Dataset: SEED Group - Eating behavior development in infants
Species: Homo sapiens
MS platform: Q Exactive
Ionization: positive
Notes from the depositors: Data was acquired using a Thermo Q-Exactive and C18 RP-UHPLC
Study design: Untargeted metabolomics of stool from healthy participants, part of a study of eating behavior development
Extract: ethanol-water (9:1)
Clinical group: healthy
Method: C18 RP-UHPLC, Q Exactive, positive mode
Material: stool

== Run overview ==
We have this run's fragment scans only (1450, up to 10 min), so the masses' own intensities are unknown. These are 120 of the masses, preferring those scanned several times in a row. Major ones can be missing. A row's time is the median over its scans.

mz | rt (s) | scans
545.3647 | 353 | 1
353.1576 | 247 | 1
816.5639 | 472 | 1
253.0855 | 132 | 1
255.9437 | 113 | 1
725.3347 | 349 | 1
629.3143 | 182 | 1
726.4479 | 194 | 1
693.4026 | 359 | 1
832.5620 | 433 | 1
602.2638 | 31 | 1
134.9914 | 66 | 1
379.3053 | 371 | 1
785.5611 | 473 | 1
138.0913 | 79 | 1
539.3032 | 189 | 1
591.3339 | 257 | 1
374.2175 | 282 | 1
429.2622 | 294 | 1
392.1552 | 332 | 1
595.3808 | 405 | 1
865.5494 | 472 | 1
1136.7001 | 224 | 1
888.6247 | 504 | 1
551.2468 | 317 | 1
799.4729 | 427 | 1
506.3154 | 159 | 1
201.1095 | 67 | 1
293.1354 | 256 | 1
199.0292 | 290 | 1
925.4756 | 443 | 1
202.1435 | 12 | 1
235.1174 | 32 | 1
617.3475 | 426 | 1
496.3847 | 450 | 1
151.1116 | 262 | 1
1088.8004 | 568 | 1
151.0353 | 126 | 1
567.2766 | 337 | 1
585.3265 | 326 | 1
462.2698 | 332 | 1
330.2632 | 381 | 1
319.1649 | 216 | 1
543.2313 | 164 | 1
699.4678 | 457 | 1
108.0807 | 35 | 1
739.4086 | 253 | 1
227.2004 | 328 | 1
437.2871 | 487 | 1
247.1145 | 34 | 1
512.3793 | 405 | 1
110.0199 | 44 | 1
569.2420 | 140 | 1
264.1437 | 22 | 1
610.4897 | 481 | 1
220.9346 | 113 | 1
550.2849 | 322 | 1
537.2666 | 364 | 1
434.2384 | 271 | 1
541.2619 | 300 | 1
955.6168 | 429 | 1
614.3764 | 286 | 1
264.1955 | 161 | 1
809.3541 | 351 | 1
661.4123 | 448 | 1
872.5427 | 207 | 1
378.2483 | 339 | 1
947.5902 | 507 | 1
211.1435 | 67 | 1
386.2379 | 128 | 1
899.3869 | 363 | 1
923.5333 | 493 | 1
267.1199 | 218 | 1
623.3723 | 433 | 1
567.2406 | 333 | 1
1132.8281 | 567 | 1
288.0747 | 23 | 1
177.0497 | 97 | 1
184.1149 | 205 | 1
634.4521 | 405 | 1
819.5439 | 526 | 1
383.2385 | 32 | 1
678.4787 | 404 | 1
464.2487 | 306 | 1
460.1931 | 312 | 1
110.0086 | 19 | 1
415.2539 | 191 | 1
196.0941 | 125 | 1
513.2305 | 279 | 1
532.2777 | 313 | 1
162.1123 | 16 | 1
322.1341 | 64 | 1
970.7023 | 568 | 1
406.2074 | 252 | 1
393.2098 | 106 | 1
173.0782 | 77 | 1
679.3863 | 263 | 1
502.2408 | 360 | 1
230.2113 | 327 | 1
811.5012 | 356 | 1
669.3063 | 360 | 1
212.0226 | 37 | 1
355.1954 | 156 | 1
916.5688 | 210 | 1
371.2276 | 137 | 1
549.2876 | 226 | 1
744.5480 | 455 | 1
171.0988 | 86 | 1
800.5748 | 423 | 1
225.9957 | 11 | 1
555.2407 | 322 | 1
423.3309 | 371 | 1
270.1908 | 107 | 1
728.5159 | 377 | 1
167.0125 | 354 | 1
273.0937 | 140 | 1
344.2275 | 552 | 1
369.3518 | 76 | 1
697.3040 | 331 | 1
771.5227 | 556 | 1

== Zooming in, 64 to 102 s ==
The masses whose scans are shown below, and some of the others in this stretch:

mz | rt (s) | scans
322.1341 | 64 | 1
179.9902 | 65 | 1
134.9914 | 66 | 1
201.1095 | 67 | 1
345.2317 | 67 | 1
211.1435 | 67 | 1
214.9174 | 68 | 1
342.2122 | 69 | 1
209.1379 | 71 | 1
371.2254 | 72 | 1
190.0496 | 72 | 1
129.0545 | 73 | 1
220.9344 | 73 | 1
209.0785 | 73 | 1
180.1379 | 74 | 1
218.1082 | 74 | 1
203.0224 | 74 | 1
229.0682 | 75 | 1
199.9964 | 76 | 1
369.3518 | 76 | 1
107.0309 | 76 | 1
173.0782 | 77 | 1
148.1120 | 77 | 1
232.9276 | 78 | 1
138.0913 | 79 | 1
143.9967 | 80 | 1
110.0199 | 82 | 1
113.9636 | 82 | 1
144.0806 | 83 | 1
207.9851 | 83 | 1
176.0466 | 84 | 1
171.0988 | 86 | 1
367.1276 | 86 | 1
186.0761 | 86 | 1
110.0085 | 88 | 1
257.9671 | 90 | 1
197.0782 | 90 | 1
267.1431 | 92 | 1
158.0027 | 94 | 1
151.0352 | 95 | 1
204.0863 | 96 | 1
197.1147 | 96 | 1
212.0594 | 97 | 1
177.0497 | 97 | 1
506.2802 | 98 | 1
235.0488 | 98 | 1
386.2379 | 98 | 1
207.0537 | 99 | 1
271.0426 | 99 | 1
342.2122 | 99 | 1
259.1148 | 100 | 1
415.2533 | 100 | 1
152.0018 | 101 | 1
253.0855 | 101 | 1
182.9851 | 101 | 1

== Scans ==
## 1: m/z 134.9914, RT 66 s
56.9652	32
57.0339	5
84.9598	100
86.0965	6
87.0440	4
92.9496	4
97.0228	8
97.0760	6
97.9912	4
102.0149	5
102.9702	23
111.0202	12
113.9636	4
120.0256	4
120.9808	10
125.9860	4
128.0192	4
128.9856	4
Likely inorganic or metal-containing ion. This scan alone may not settle the call.

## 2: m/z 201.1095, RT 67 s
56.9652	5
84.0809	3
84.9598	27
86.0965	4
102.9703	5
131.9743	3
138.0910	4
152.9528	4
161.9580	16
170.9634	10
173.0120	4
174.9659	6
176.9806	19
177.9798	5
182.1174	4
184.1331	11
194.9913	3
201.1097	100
By mass alone: 84.0809 C5H10N+. Formula: undetermined. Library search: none.

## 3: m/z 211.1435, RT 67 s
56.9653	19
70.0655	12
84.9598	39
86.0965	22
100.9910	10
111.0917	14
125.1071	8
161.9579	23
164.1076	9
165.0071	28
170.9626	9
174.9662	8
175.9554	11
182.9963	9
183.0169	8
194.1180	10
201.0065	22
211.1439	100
The ion is C11H19N2O2+.

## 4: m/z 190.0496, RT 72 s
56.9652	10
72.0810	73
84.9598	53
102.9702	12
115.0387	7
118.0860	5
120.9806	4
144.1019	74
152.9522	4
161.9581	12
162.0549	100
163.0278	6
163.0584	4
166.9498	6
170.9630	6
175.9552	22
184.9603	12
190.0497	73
The ion is C10H8NO3+. This scan alone may not settle the call. Much of the strong signal is not assigned to this ion.

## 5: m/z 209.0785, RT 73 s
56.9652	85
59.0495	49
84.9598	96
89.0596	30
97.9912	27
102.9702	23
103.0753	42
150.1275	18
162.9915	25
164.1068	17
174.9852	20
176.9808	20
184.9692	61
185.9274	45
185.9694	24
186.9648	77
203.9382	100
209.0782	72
By mass alone: 103.0753 C5H11O2+, 89.0596 C4H9O2+, 59.0495 C3H7O+. Formula: undetermined. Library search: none.

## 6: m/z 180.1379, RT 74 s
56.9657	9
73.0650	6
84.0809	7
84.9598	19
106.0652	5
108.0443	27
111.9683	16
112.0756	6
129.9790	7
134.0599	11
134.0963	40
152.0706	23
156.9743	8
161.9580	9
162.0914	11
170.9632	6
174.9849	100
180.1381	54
Best ion formula, uncertain: C11H18NO+. This scan alone may not settle the call. Much of the strong signal is not assigned to this ion.

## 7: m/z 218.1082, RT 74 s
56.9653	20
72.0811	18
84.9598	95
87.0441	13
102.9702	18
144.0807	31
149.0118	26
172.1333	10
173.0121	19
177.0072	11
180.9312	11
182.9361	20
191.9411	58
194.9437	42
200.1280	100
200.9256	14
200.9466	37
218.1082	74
By mass alone: 172.1333 C9H18NO2+. Formula: undetermined. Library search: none.

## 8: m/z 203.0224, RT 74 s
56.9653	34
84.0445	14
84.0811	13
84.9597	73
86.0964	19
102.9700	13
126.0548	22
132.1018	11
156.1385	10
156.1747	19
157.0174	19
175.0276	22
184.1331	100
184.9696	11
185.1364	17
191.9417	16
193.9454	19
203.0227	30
Neutral losses: CO to 175.0276, CH2O2 to 157.0174, C6H10O4 to 56.9653. By mass alone: 126.0548 C6H8NO2+, 84.0445 C4H6NO+. Formula: undetermined. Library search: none.

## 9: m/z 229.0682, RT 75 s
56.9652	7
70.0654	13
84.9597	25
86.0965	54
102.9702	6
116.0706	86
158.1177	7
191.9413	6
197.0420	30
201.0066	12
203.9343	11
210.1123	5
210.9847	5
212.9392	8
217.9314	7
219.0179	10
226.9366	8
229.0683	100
Neutral losses: CH4O to 197.0420. By mass alone: 70.0654 C4H8N+. Formula: undetermined. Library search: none.

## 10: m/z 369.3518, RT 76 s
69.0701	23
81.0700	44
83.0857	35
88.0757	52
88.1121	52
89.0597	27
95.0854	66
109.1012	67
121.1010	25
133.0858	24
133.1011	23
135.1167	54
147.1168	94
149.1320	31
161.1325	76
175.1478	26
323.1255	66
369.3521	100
Tentatively 5-beta-cholestan-3-beta,6-beta-diol, CC(C)CCCC(C)C1CCC2C3CC(O)C4CC(O)CCC4(C)C3CCC12C or a related isomer (C27H48O2, [M+H-2H2O]+). Class: Steroids and steroid derivatives.
Peak assignments: 69.0701 C5H9+ | 81.0700 C6H9+ | 83.0857 C6H11+ | 95.0854 C7H11+ | 109.1012 C8H13+ | 121.1010 C9H13+ | 135.1167 C10H15+ | 147.1168 C11H15+ | 149.1320 C11H17+ | 161.1325 C12H17+ | 175.1478 C13H19+ (C14H26 lost) | 369.3521 C27H45+ precursor

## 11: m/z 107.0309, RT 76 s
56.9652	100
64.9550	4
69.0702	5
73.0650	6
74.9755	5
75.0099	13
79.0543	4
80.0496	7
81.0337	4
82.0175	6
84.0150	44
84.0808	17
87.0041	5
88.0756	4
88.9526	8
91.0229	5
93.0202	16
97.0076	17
Formula: undetermined. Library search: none.

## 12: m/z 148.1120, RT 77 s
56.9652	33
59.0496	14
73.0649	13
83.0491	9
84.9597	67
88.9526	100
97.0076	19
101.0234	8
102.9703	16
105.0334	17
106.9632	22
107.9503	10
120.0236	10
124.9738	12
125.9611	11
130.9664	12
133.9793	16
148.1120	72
Best ion formula, uncertain: C10H14N+. Much of the strong signal is not assigned to this ion.

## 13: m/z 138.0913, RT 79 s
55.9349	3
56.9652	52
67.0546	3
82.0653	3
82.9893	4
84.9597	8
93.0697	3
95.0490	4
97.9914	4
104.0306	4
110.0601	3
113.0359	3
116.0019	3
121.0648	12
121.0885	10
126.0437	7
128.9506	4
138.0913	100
Likely formula C8H11NO ([M+H]+, ion C8H12NO+).

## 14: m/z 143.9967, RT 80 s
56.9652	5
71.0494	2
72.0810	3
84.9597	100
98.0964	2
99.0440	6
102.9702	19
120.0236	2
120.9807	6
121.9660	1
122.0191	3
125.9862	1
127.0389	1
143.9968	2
Likely inorganic or metal-containing ion. This scan alone may not settle the call.

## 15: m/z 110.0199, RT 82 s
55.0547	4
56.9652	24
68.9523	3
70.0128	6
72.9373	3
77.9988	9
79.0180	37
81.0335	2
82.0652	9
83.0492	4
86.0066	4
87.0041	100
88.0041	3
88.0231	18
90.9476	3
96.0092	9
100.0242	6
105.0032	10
Formula: undetermined. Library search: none.

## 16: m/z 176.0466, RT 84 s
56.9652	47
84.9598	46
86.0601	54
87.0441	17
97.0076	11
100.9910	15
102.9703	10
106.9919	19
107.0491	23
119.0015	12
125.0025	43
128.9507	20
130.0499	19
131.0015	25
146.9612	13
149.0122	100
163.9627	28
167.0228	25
Elutes with scan 13, and together they fit one molecule, C8H11NO, as [M+H]+ there and [M+K]+ here. From this scan alone: By mass alone: 107.0491 C7H7O+, 87.0441 C4H7O2+, 86.0601 C4H8NO+. Formula: undetermined. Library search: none.

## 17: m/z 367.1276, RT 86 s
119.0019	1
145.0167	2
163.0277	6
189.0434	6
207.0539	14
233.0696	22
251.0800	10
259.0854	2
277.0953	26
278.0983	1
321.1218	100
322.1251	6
Neutral losses: CH2O2 to 321.1218. Tentative formulas, best first: C12H23N4O7S+, score 0.21; C16H25NaO6P+, score 0.10. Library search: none.

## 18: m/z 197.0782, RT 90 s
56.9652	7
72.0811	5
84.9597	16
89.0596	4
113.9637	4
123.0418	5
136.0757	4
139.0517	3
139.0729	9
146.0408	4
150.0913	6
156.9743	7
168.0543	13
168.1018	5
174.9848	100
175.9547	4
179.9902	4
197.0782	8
Best ion formula, uncertain: C8H14NaO4+. The call may need more than this one scan. Much of the strong signal is not assigned to this ion.

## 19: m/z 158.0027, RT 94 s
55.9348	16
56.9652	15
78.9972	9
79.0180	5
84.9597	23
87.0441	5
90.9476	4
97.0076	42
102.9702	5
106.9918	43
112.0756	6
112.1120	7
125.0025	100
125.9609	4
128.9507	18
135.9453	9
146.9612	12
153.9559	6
By mass alone: 79.0180 C5H3O+. Formula: undetermined. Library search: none.

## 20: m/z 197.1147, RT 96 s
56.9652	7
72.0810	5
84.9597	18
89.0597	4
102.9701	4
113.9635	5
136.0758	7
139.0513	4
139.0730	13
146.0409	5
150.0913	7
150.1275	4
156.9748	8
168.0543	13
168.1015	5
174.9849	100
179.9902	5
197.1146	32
By mass alone: 150.0913 C9H12NO+, 136.0758 C8H10NO+, 72.0810 C4H10N+. Formula: undetermined. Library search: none.

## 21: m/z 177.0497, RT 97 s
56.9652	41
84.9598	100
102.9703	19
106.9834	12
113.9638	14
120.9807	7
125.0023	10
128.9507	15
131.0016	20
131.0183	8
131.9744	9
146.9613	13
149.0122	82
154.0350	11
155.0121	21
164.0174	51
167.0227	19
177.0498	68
Formula: undetermined. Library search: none.

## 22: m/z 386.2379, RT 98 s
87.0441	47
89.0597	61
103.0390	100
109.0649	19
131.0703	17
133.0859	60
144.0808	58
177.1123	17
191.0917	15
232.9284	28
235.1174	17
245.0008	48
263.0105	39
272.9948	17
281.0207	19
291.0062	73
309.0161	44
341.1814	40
Best ion formula, uncertain: C16H36NO9+.
Peak assignments: 87.0441 C4H7O2+ | 89.0597 C4H9O2+ | 103.0390 C4H7O3+ | 109.0649 C7H9O+ | 131.0703 C6H11O3+ | 177.1123 C8H17O4+ | 191.0917 C8H15O5+ | 341.1814 C14H29O9+ (C2H7N lost)

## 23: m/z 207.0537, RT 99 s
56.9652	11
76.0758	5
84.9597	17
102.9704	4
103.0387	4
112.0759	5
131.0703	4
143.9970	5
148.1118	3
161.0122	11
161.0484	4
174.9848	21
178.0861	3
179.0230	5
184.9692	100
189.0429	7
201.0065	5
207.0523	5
Probably not a sample metabolite as such: calcium adduct ion, CaC6H15O5+.

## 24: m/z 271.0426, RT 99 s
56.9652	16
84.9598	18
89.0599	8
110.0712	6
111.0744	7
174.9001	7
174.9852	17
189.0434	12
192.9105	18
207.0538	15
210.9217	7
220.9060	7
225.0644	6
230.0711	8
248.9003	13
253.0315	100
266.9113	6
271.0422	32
Likely formula C9H12O8 ([M+Na]+, ion C9H12NaO8+).
Peak assignments: 89.0599 C4H9O2+ (C5H3NaO6 lost) | 253.0315 C9H10NaO7+ (H2O lost) | 271.0422 C9H12NaO8+ precursor

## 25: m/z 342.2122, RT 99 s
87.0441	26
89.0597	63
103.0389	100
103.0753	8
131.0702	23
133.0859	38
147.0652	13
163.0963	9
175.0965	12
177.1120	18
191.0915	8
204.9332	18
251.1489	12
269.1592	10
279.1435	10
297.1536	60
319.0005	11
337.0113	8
Tentatively CCOC(=O)COCCOCCOCCOCCOCCO or a related isomer (C14H28O8, [M+NH4]+).
Peak assignments: 87.0441 C4H7O2+ | 89.0597 C4H9O2+ | 103.0389 C4H7O3+ | 103.0753 C5H11O2+ | 131.0702 C6H11O3+ | 147.0652 C6H11O4+ | 163.0963 C7H15O4+ (C7H17NO4 lost) | 175.0965 C8H15O4+ | 177.1120 C8H17O4+ (C6H15NO4 lost) | 251.1489 C11H23O6+ (C3H9NO2 lost) | 269.1592 C11H25O7+ (C3H7NO lost) | 279.1435 C12H23O7+ | 297.1536 C12H25O8+ (C2H7N lost)
Structure candidates for C14H28O8 [M+NH4]+, most likely first: 42% CCOC(=O)COCCOCCOCCOCCOCCO | 58% other

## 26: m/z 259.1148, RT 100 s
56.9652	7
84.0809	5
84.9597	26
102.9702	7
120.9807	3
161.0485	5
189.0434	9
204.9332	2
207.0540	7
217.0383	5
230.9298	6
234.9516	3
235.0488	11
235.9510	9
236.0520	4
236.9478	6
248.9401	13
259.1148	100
Likely inorganic or metal-containing ion. This scan alone may not settle the call.

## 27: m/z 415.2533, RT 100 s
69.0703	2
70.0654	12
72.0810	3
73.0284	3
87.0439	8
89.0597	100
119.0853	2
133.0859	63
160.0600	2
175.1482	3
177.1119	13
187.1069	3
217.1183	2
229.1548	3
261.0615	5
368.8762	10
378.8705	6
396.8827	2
By mass alone: 89.0597 C4H9O2+, 87.0439 C4H7O2+, 70.0654 C4H8N+. Formula: undetermined. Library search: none.

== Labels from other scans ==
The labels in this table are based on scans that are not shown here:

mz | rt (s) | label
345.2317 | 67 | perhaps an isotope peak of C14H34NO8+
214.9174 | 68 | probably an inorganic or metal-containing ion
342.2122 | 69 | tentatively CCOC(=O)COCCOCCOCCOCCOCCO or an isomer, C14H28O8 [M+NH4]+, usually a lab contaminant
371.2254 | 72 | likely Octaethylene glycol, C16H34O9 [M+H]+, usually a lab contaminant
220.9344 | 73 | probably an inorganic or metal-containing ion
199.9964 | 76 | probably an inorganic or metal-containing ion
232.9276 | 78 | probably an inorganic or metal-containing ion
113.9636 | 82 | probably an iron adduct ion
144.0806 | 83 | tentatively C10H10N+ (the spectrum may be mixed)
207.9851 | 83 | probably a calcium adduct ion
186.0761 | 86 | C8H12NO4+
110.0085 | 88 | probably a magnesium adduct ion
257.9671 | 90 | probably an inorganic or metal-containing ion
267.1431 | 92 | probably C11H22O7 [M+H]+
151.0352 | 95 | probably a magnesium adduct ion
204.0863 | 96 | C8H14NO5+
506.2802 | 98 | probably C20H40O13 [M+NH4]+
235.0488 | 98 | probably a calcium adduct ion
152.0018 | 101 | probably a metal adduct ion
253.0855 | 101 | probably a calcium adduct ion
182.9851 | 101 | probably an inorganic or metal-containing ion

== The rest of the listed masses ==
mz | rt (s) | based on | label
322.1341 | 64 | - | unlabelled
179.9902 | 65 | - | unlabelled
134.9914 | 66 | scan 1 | probably an inorganic or metal-containing ion
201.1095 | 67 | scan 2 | unlabelled
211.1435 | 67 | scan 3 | probably C11H19N2O2+
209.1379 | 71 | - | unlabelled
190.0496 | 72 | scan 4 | probably C10H8NO3+ (the spectrum may be mixed)
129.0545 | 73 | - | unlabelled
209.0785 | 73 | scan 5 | unlabelled
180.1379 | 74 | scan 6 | tentatively C11H18NO+ (the spectrum may be mixed)
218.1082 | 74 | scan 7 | unlabelled
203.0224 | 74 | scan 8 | unlabelled
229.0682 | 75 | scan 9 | unlabelled
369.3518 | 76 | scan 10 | tentatively 5-beta-cholestan-3-beta,6-beta-diol or an isomer, C27H48O2 [M+H-2H2O]+
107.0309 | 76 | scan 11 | unlabelled
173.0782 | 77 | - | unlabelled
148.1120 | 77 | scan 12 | tentatively C10H14N+ (the spectrum may be mixed)
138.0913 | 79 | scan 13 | probably C8H11NO [M+H]+
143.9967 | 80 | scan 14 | probably an inorganic or metal-containing ion
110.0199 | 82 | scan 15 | unlabelled
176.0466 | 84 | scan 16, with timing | probably [M+K]+ of the molecule that gives 138.0913 (C8H11NO)
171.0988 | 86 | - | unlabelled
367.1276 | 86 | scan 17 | unlabelled
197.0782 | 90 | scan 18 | tentatively C8H14NaO4+ (the spectrum may be mixed)
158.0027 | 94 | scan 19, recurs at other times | unlabelled (perhaps background, or a peak's tail)
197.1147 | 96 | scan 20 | unlabelled
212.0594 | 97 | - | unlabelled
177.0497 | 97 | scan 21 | unlabelled
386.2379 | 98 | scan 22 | tentatively C16H36NO9+
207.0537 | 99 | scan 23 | probably a calcium adduct ion
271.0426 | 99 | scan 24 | probably C9H12O8 [M+Na]+
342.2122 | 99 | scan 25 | tentatively CCOC(=O)COCCOCCOCCOCCOCCO or an isomer, C14H28O8 [M+NH4]+, usually a lab contaminant
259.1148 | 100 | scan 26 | probably an inorganic or metal-containing ion
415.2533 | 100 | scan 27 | unlabelled

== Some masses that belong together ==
- At 79 s, 2 masses probably come from one molecule, C8H11NO: 138.0913 [M+H]+ and 176.0466 [M+K]+.